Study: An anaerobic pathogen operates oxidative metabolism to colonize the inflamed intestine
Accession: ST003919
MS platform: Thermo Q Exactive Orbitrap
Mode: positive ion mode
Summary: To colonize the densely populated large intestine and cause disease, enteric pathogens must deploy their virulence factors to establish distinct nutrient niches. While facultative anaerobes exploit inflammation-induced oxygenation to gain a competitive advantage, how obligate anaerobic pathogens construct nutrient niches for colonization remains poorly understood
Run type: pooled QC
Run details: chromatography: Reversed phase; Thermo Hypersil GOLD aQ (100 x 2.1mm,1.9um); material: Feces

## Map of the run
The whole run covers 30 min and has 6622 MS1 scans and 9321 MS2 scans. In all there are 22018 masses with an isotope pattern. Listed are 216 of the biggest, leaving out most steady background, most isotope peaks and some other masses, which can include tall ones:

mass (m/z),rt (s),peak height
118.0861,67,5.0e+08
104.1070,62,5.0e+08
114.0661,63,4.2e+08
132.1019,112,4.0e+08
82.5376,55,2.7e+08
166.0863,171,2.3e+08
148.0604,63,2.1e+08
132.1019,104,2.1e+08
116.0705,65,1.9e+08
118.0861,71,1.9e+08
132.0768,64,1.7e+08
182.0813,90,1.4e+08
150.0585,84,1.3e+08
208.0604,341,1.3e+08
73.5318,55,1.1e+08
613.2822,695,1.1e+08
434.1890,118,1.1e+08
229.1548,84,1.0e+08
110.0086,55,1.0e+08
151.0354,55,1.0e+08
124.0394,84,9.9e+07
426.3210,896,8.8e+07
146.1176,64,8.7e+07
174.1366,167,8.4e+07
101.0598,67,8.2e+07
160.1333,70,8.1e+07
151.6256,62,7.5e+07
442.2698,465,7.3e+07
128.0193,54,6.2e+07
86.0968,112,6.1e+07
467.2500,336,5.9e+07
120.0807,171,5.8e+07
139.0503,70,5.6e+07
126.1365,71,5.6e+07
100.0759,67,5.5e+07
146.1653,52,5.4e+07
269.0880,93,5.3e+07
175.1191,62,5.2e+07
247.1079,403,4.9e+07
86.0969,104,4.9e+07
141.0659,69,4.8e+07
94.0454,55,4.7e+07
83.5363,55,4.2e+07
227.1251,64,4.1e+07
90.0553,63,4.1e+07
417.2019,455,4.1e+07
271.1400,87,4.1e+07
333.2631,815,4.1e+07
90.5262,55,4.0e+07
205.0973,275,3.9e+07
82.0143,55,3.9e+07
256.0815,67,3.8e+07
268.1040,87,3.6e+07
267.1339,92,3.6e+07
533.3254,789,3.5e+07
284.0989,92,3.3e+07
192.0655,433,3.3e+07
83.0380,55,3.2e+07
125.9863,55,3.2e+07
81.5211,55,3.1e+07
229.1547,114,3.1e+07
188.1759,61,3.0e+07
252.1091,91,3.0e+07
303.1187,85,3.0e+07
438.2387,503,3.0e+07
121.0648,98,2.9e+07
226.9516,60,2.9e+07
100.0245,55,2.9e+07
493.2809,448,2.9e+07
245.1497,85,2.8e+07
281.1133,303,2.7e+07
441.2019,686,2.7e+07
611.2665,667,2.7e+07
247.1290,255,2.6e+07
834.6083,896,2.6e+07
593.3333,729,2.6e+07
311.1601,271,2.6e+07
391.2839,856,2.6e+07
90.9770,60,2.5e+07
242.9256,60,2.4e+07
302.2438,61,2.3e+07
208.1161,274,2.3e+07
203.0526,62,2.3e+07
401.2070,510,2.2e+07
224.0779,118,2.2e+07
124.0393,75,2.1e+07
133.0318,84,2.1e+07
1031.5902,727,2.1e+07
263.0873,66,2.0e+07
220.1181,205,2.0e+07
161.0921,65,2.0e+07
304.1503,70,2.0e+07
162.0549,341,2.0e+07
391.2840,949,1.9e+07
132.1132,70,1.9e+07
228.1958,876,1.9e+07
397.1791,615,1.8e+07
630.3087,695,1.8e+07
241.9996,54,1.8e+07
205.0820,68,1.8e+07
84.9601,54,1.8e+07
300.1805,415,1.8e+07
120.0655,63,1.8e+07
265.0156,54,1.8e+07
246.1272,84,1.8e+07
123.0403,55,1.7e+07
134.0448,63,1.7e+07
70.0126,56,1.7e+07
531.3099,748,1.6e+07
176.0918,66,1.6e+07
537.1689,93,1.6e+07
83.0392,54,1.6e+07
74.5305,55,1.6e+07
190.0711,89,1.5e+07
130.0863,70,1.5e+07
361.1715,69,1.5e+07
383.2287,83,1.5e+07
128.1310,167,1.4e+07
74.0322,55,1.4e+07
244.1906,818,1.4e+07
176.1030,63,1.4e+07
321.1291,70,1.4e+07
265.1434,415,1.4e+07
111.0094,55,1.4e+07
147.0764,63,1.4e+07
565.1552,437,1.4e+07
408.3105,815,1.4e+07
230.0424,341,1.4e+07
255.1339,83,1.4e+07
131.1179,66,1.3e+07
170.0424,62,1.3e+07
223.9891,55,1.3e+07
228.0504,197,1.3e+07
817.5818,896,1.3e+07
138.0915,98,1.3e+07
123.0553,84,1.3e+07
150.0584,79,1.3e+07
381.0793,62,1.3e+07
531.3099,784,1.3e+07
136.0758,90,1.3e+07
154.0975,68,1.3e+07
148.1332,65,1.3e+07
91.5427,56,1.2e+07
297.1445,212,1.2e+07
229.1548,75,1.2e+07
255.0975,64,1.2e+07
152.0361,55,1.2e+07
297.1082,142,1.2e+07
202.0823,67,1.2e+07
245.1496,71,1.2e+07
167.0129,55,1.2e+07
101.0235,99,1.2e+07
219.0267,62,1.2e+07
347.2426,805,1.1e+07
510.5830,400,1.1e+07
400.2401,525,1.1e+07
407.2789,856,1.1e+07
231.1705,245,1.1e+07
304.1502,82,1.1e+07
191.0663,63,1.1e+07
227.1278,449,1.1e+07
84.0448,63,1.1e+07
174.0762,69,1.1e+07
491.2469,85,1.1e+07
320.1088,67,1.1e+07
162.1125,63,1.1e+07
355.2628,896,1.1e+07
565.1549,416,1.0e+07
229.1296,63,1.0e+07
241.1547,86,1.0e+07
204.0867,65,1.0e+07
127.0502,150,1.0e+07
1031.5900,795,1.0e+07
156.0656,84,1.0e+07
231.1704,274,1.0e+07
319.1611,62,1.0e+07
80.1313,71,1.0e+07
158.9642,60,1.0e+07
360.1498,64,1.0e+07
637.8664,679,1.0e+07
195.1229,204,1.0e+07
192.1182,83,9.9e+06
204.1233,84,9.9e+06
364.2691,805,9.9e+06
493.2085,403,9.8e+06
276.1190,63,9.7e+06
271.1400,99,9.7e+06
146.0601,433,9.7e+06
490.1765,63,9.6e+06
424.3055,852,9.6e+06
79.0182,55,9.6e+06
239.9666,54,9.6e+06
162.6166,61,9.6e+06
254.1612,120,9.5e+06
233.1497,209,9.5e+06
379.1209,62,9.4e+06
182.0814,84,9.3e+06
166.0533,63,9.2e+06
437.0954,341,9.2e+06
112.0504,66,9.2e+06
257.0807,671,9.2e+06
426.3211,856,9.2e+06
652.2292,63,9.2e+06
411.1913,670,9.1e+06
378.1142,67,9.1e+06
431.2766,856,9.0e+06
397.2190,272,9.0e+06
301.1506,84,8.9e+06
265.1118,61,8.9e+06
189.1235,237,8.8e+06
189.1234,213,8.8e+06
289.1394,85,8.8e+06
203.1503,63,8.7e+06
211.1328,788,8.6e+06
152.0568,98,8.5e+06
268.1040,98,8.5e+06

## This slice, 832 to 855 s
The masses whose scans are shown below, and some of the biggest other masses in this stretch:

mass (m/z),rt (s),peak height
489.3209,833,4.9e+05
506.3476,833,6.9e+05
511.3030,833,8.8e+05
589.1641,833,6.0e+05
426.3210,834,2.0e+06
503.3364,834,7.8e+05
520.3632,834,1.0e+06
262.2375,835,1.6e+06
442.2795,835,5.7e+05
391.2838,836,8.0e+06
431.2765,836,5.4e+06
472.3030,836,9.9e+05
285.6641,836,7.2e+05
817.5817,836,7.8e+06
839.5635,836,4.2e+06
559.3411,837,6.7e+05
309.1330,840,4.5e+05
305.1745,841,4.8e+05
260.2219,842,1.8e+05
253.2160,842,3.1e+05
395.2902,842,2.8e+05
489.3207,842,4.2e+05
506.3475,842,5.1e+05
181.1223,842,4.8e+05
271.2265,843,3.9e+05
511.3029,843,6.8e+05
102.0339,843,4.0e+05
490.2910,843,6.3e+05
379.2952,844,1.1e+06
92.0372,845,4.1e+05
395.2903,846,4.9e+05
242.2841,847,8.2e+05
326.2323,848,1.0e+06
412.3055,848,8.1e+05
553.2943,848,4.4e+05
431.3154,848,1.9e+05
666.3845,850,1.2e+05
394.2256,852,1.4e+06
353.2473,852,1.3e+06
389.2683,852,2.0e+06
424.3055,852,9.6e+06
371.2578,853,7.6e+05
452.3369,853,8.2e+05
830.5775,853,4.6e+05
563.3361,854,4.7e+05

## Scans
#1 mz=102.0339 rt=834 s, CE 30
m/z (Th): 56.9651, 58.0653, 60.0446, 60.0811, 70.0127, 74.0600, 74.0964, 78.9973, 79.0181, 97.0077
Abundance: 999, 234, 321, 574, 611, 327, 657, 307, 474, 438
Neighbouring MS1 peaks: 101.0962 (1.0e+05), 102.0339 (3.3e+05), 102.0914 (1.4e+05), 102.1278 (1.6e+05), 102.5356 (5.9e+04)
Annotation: Formula: undetermined. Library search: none. The spectrum may be mixed.

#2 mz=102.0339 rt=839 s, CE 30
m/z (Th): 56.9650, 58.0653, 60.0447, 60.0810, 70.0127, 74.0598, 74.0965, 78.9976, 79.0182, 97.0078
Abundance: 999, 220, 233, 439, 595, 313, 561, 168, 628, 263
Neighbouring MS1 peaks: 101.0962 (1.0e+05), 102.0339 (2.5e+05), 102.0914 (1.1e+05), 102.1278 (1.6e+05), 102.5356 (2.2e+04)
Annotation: Formula: undetermined. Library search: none. The spectrum may be mixed.

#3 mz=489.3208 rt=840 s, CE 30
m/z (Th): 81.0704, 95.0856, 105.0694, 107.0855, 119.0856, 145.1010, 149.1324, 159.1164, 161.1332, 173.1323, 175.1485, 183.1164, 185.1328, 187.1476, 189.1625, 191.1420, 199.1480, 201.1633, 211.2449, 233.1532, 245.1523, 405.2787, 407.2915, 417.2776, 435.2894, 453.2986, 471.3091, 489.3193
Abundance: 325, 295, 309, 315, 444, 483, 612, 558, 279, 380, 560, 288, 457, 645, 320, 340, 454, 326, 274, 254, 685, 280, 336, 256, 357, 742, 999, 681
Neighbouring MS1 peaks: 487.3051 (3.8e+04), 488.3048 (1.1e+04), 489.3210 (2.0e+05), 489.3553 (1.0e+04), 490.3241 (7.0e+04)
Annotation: Ion formula C29H45O6+; adduct and structure open. Estimated probability 1.00.
Peaks:
- 489.3193 C29H45O6+ (precursor)
- 435.2894 C29H39O3+ (loss of 3 H2O)
- 405.2787 C28H37O2+
- 233.1532 C15H21O2+
- 201.1633 C15H21+
- 199.1480 C15H19+
- 187.1476 C14H19+
- 185.1328 C14H17+
- 183.1164 C14H15+
- 175.1485 C13H19+
- 173.1323 C13H17+
- 161.1332 C12H17+
- 159.1164 C12H15+
- 149.1324 C11H17+
- 145.1010 C11H13+
- 119.0856 C9H11+
- 107.0855 C8H11+
- 105.0694 C8H9+
- 95.0856 C7H11+
- 81.0704 C6H9+

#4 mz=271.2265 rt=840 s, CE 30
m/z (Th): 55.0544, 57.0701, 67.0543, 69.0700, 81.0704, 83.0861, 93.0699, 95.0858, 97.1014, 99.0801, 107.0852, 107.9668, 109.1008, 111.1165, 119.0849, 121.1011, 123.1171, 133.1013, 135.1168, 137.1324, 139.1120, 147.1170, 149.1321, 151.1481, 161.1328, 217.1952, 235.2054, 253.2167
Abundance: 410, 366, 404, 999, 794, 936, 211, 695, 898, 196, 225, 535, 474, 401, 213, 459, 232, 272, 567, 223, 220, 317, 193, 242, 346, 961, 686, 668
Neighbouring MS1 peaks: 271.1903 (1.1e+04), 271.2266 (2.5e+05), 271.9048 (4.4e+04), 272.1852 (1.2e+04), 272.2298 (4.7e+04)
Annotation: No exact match. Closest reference: 16-hydroxypalmitic acid, O=C(O)CCCCCCCCCCCCCCCO ([M+H]+ 273.2424), shifted by -2.0157 (-H2). Formula C16H30O3, [M+H]+. Most simply two fewer hydrogens (one more ring or double bond), position undetermined. Treat the relationship as a lead only.
Peaks:
- 253.2167 C16H29O2+ (loss of H2O)
- 235.2054 C16H27O+ (loss of 2 H2O)
- 217.1952 C16H25+ (loss of 3 H2O)
- 149.1321 C11H17+
- 147.1170 C11H15+
- 139.1120 C9H15O+ (loss of C7H16O2)
- 137.1324 C10H17+ (loss of C6H14O3)
- 135.1168 C10H15+
- 133.1013 C10H13+
- 123.1171 C9H15+ (loss of C7H16O3)
- 121.1011 C9H13+
- 119.0849 C9H11+
- 111.1165 C8H15+ (loss of C8H16O3)
- 109.1008 C8H13+ (loss of C8H18O3)
- 107.0852 C8H11+
- 99.0801 C6H11O+ (loss of C10H20O2)
- 97.1014 C7H13+ (loss of C9H18O3)
- 95.0858 C7H11+ (loss of C9H20O3)
- 93.0699 C7H9+
- 83.0861 C6H11+ (loss of C10H20O3)
- 81.0704 C6H9+ (loss of C10H22O3)
- 69.0700 C5H9+
- 67.0543 C5H7+
- 57.0701 C4H9+
- 55.0544 C4H7+

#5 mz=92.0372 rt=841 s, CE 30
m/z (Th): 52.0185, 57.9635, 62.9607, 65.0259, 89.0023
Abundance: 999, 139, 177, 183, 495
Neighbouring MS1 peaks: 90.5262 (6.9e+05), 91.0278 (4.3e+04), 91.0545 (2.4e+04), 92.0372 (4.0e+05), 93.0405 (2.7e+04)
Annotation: Mass differences fit HCN to 65.0259. By mass alone: 52.0185 C3H2N+. Formula: undetermined. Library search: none.

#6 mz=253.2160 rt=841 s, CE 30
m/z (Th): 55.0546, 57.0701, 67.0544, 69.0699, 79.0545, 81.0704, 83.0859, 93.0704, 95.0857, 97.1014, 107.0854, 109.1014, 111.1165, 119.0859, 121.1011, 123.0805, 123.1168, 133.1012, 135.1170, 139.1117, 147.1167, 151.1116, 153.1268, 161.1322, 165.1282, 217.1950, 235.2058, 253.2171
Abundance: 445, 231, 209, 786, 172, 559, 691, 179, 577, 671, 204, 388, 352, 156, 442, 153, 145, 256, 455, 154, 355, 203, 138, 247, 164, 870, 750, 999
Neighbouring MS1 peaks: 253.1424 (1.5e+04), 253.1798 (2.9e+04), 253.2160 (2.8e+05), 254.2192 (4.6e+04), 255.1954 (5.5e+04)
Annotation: Elutes with scan 4, and together they fit one molecule, C16H30O3, as [M+H]+ there and [M+H-H2O]+ here. So this ion is probably C16H29O2+.
Peaks:
- 253.2171 C16H29O2+ (precursor)
- 235.2058 C16H27O+ (loss of H2O)
- 217.1950 C16H25+ (loss of 2 H2O)
- 165.1282 C11H17O+ (loss of C5H12O)
- 153.1268 C10H17O+ (loss of C6H12O)
- 151.1116 C10H15O+ (loss of C6H14O)
- 139.1117 C9H15O+ (loss of C7H14O)
- 135.1170 C10H15+ (loss of C6H14O2)
- 133.1012 C10H13+
- 123.1168 C9H15+ (loss of C7H14O2)
- 123.0805 C8H11O+ (loss of C8H18O)
- 121.1011 C9H13+ (loss of C7H16O2)
- 119.0859 C9H11+
- 111.1165 C8H15+ (loss of C8H14O2)
- 109.1014 C8H13+ (loss of C8H16O2)
- 107.0854 C8H11+ (loss of C8H18O2)
- 97.1014 C7H13+ (loss of C9H16O2)
- 95.0857 C7H11+ (loss of C9H18O2)
- 93.0704 C7H9+ (loss of C9H20O2)
- 83.0859 C6H11+ (loss of C10H18O2)
- 81.0704 C6H9+ (loss of C10H20O2)
- 79.0545 C6H7+ (loss of C10H22O2)
- 69.0699 C5H9+ (loss of C11H20O2)
- 67.0544 C5H7+ (loss of C11H22O2)
- 57.0701 C4H9+ (loss of C12H20O2)
- 55.0546 C4H7+ (loss of C12H22O2)

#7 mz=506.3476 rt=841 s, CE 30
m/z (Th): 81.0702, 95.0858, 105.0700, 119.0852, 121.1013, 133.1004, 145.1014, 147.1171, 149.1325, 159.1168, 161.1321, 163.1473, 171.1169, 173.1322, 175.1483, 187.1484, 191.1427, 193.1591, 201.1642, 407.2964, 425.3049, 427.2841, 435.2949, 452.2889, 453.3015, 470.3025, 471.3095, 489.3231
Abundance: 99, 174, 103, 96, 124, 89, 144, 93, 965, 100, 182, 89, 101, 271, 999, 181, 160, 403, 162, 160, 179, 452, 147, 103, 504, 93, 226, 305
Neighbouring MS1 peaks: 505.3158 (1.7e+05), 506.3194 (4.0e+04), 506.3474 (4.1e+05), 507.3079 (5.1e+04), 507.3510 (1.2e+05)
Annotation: Comes out with scan 3, and together they fit one molecule, C29H44O6, as [M+H]+ there and [M+NH4]+ here. The ion is then C29H48NO6+.
Peaks:
- 471.3095 C29H43O5+ (loss of H2O + NH3)
- 453.3015 C29H41O4+ (loss of 2 H2O + NH3)
- 427.2841 C27H39O4+
- 425.3049 C28H41O3+
- 201.1642 C15H21+
- 193.1591 C13H21O+
- 191.1427 C13H19O+
- 187.1484 C14H19+
- 175.1483 C13H19+
- 173.1322 C13H17+
- 171.1169 C13H15+
- 163.1473 C12H19+
- 161.1321 C12H17+
- 159.1168 C12H15+
- 149.1325 C11H17+
- 147.1171 C11H15+
- 145.1014 C11H13+
- 133.1004 C10H13+
- 121.1013 C9H13+
- 119.0852 C9H11+
- 105.0700 C8H9+
- 95.0858 C7H11+
- 81.0702 C6H9+

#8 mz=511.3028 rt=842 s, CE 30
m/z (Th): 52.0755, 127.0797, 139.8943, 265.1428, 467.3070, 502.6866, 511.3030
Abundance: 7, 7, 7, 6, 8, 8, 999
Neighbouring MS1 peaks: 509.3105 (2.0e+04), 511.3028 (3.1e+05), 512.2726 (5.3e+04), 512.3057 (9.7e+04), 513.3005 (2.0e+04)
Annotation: Comes out with scan 7, and the two masses fit one molecule, C29H44O6, as [M+NH4]+ there and [M+Na]+ here. That would make the ion C29H44NaO6+.

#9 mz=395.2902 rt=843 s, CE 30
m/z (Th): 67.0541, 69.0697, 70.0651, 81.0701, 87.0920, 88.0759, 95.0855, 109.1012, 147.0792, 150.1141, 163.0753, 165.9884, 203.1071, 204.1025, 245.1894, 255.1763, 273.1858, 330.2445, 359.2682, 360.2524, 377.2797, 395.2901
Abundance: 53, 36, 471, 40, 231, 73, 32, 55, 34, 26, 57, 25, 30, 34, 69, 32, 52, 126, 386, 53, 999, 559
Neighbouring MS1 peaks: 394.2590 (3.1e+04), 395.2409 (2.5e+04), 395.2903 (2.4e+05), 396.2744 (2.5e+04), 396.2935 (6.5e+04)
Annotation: Ion C22H39N2O4+, likely [M+H]+ of C22H38N2O4; structure open. Estimated probability 0.82.
Peaks:
- 395.2901 C22H39N2O4+ (precursor)
- 377.2797 C22H37N2O3+ (loss of H2O)
- 360.2524 C22H34NO3+ (loss of H2O + NH3)
- 245.1894 C17H25O+ (loss of C5H14N2O3)
- 163.0753 C10H11O2+
- 109.1012 C8H13+
- 88.0759 C4H10NO+
- 87.0920 C4H11N2+
- 70.0651 C4H8N+
- 67.0541 C5H7+

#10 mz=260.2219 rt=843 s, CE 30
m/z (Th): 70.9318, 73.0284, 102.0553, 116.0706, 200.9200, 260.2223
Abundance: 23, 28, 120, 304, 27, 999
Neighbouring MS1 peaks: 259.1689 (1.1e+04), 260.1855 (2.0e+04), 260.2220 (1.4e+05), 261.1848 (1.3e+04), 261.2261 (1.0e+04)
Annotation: Ion formula C14H30NO3+; adduct and structure open. Estimated probability 0.96.
Peaks:
- 260.2223 C14H30NO3+ (precursor)
- 116.0706 C5H10NO2+ (loss of C9H20O)
- 102.0553 C4H8NO2+ (loss of C10H22O)
- 73.0284 C3H5O2+ (loss of C11H25NO)

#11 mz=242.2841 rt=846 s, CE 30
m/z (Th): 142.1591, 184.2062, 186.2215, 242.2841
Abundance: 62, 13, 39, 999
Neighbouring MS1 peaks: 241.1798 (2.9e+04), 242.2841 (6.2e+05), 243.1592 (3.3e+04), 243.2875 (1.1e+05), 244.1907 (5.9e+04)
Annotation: Best structure, with high confidence: Tetrabutylammonium, CCCC[N+](CCCC)(CCCC)CCCC (C16H36N, [M]+). Estimated probability 0.95. Class: Organonitrogen compounds.
Peaks:
- 242.2841 C16H36N+ (precursor)
- 186.2215 C12H28N+ (loss of C4H8)
- 184.2062 C12H26N+ (loss of C4H10)
- 142.1591 C9H20N+ (loss of C7H16)
Possible structures for C16H36N [M]+ (probability):
- 95% Tetrabutylammonium, CCCC[N+](CCCC)(CCCC)CCCC
- 5% something else

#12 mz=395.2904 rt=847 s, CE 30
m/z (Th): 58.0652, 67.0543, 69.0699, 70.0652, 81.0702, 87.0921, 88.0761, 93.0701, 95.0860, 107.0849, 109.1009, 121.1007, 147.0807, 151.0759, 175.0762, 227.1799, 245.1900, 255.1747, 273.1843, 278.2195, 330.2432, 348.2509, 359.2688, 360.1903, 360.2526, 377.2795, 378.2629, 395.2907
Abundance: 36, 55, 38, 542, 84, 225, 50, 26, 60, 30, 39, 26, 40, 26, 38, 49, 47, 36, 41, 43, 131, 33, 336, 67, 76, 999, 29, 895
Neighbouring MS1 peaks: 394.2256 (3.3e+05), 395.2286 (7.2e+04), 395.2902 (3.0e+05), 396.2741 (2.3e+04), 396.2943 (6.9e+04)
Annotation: Ion formula C22H39N2O4+; adduct and structure open. Estimated probability 0.99.
Peaks:
- 395.2907 C22H39N2O4+ (precursor)
- 377.2795 C22H37N2O3+ (loss of H2O)
- 360.2526 C22H34NO3+ (loss of H2O + NH3)
- 359.2688 C22H35N2O2+ (loss of 2 H2O)
- 330.2432 C21H32NO2+
- 245.1900 C17H25O+ (loss of C5H14N2O3)
- 95.0860 C7H11+
- 88.0761 C4H10NO+
- 87.0921 C4H11N2+
- 81.0702 C6H9+
- 70.0652 C4H8N+
- 67.0543 C5H7+

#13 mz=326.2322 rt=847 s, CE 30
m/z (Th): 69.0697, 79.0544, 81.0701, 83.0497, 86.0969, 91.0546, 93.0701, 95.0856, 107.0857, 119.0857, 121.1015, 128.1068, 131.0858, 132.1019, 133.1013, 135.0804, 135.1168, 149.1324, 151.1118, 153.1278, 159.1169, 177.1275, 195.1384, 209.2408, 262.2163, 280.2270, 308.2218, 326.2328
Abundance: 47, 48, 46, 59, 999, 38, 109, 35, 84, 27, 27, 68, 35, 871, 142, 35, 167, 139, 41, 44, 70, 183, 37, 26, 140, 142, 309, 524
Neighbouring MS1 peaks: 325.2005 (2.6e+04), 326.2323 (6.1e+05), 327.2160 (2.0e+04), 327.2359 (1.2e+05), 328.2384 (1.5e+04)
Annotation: Ion formula C18H32NO4+; adduct and structure open. Estimated probability 1.00. Class: Carboxylic acids and derivatives.
Peaks:
- 326.2328 C18H32NO4+ (precursor)
- 308.2218 C18H30NO3+ (loss of H2O)
- 280.2270 C17H30NO2+ (loss of CH2O2)
- 262.2163 C17H28NO+ (loss of CH2O2 + H2O)
- 177.1275 C12H17O+ (loss of C6H15NO3)
- 159.1169 C12H15+
- 153.1278 C10H17O+ (loss of C8H15NO3)
- 151.1118 C10H15O+ (loss of C8H17NO3)
- 149.1324 C11H17+ (loss of C7H15NO4)
- 135.1168 C10H15+ (loss of C8H17NO4)
- 133.1013 C10H13+ (loss of C8H19NO4)
- 132.1019 C6H14NO2+ (loss of C12H18O2)
- 128.1068 C7H14NO+ (loss of C11H18O3)
- 107.0857 C8H11+
- 93.0701 C7H9+
- 86.0969 C5H12N+
- 83.0497 C5H7O+
- 81.0701 C6H9+
- 79.0544 C6H7+
- 69.0697 C5H9+

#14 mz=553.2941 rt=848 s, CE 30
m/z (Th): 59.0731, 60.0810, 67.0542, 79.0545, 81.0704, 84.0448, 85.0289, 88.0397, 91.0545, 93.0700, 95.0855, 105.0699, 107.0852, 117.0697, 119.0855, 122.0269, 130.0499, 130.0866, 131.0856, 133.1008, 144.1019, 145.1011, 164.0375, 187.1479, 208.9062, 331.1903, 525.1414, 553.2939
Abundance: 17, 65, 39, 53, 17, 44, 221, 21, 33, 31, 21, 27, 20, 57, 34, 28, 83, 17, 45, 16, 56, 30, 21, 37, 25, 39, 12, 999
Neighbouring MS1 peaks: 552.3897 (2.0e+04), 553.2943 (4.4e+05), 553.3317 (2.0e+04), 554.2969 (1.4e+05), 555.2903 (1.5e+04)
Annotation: Tentative formulas, best first: C28H45N2O7S+ 0.66. If C28H45N2O7S+: peaks explained: 331.1903 C20H27O4+, 187.1479 C14H19+, 164.0375 C5H10NO3S+, 145.1011 C11H13+, 144.1019 C7H14NO2+, 133.1008 C10H13+, 131.0856 C10H11+, 130.0866 C6H12NO2+, 130.0499 C5H8NO3+, 122.0269 C3H8NO2S+, 119.0855 C9H11+, 117.0697 C9H9+, 107.0852 C8H11+, 105.0699 C8H9+, 95.0855 C7H11+, 93.0700 C7H9+, 91.0545 C7H7+, 88.0397 C3H6NO2+, 85.0289 C4H5O2+, 84.0448 C4H6NO+, 81.0704 C6H9+, 79.0545 C6H7+, 67.0542 C5H7+, 60.0810 C3H10N+. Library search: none.

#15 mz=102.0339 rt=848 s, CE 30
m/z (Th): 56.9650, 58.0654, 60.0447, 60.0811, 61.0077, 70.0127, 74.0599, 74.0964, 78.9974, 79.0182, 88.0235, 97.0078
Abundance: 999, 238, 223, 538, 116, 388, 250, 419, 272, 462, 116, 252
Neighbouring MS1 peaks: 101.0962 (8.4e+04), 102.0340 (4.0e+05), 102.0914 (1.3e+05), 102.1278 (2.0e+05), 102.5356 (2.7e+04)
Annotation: Formula: undetermined. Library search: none. The spectrum may be mixed.

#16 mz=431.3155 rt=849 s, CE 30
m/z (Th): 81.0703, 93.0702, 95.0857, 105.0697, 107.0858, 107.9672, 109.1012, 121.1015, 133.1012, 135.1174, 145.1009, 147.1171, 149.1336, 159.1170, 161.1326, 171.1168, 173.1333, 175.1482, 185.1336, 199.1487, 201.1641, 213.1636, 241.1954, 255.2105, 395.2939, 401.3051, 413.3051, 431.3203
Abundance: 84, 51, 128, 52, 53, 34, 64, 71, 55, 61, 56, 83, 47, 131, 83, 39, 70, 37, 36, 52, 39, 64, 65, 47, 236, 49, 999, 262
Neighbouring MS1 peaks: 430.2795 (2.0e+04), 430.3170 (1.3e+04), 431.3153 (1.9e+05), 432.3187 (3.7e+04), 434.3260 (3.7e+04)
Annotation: Ion formula C27H43O4+; adduct and structure open. Estimated probability 1.00. Class: Steroids and steroid derivatives.
Peaks:
- 431.3203 C27H43O4+ (precursor)
- 413.3051 C27H41O3+ (loss of H2O)
- 401.3051 C26H41O3+ (loss of CH2O)
- 395.2939 C27H39O2+ (loss of 2 H2O)
- 255.2105 C19H27+ (loss of C8H16O4)
- 241.1954 C18H25+ (loss of C9H18O4)
- 213.1636 C16H21+
- 199.1487 C15H19+
- 173.1333 C13H17+
- 161.1326 C12H17+
- 159.1170 C12H15+
- 147.1171 C11H15+
- 145.1009 C11H13+
- 135.1174 C10H15+
- 133.1012 C10H13+
- 121.1015 C9H13+
- 109.1012 C8H13+
- 107.0858 C8H11+
- 105.0697 C8H9+
- 95.0857 C7H11+
- 93.0702 C7H9+
- 81.0703 C6H9+

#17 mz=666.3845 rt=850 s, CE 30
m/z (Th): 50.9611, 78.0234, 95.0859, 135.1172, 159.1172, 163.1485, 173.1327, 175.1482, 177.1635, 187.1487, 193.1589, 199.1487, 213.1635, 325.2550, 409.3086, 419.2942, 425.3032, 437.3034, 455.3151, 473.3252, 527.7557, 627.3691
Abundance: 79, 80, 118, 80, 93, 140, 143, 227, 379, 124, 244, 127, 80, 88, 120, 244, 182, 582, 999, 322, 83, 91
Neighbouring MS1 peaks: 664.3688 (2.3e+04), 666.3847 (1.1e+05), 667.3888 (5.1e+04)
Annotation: Ion C35H56NO11+, likely [M+NH4]+ of C35H52O11; structure open. Estimated probability 0.96.
Peaks:
- 473.3252 C29H45O5+ (loss of C6H11NO6)
- 455.3151 C29H43O4+
- 213.1635 C16H21+
- 199.1487 C15H19+
- 193.1589 C13H21O+
- 187.1487 C14H19+
- 177.1635 C13H21+
- 175.1482 C13H19+
- 173.1327 C13H17+
- 163.1485 C12H19+
- 159.1172 C12H15+
- 135.1172 C10H15+
- 95.0859 C7H11+

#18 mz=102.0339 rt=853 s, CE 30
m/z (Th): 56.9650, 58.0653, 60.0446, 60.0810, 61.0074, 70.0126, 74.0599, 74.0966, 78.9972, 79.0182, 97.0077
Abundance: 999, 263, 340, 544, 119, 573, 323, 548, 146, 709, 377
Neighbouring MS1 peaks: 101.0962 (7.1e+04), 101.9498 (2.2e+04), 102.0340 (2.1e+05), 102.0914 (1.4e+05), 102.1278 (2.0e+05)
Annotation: Formula: undetermined. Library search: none. The spectrum may be mixed.

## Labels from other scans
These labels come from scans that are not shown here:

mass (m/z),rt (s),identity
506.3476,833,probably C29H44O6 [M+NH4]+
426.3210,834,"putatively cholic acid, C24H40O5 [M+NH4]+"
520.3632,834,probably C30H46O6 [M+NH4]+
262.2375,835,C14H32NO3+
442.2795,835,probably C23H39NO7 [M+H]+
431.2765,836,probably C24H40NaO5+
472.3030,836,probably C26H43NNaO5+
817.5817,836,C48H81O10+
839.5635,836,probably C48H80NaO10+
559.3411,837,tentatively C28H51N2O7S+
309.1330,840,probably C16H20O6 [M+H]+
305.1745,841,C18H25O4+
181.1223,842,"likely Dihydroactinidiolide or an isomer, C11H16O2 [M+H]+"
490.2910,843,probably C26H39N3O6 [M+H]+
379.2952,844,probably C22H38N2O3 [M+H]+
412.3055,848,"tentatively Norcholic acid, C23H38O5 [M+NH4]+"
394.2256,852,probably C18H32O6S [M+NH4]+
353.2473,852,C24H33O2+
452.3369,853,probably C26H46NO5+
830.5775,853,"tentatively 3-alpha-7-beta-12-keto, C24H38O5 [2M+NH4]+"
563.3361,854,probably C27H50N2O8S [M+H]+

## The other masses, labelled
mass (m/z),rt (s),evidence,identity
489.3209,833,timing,probably [M+H]+ of the molecule that gives 506.3476 (C29H44O6)
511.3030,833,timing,probably [M+Na]+ of the molecule that gives 506.3476 (C29H44O6)
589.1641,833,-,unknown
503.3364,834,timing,probably [M+H]+ of the molecule that gives 520.3632 (C30H46O6)
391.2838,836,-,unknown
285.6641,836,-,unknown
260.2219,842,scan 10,C14H30NO3+
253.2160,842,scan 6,C16H29O2+
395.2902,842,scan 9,probably C22H38N2O4 [M+H]+
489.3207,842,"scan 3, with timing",probably [M+H]+ of the molecule that gives 506.3475 (C29H44O6)
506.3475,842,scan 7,probably C29H44O6 [M+NH4]+
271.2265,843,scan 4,probably C16H30O3 [M+H]+
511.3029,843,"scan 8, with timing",probably [M+Na]+ of the molecule that gives 506.3475 (C29H44O6)
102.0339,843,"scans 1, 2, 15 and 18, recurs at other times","unknown (perhaps background, or a peak's tail)"
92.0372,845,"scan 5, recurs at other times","unknown (perhaps background, or a peak's tail)"
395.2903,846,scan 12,C22H39N2O4+
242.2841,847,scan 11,"Tetrabutylammonium, C16H36N [M]+, usually a lab contaminant"
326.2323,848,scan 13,C18H32NO4+
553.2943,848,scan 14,unknown
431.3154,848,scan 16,C27H43O4+
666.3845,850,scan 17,probably C35H52O11 [M+NH4]+
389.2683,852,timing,probably [M+H-H2O]+ of the molecule that gives 830.5775 (tentatively 3-alpha-7-beta-12-keto)
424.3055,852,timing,probably [M+NH4]+ of the molecule that gives 830.5775 (tentatively 3-alpha-7-beta-12-keto)
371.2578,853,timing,probably [M+H-2H2O]+ of the molecule that gives 830.5775 (tentatively 3-alpha-7-beta-12-keto)

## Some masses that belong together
- At 833 s, 3 masses probably come from one molecule, C29H44O6: 506.3476 [M+NH4]+, 489.3209 [M+H]+ and 511.3030 [M+Na]+.
- At 834 s, 2 masses probably come from one molecule, C30H46O6: 520.3632 [M+NH4]+ and 503.3364 [M+H]+.
- At 842 s, 3 masses probably come from one molecule, C29H44O6: 506.3475 [M+NH4]+, 489.3207 [M+H]+ and 511.3029 [M+Na]+.
- At 853 s, 4 masses probably come from one molecule, tentatively 3-alpha-7-beta-12-keto (C24H38O5): 830.5775 [2M+NH4]+, 424.3055 [M+NH4]+, 389.2683 [M+H-H2O]+ and 371.2578 [M+H-2H2O]+.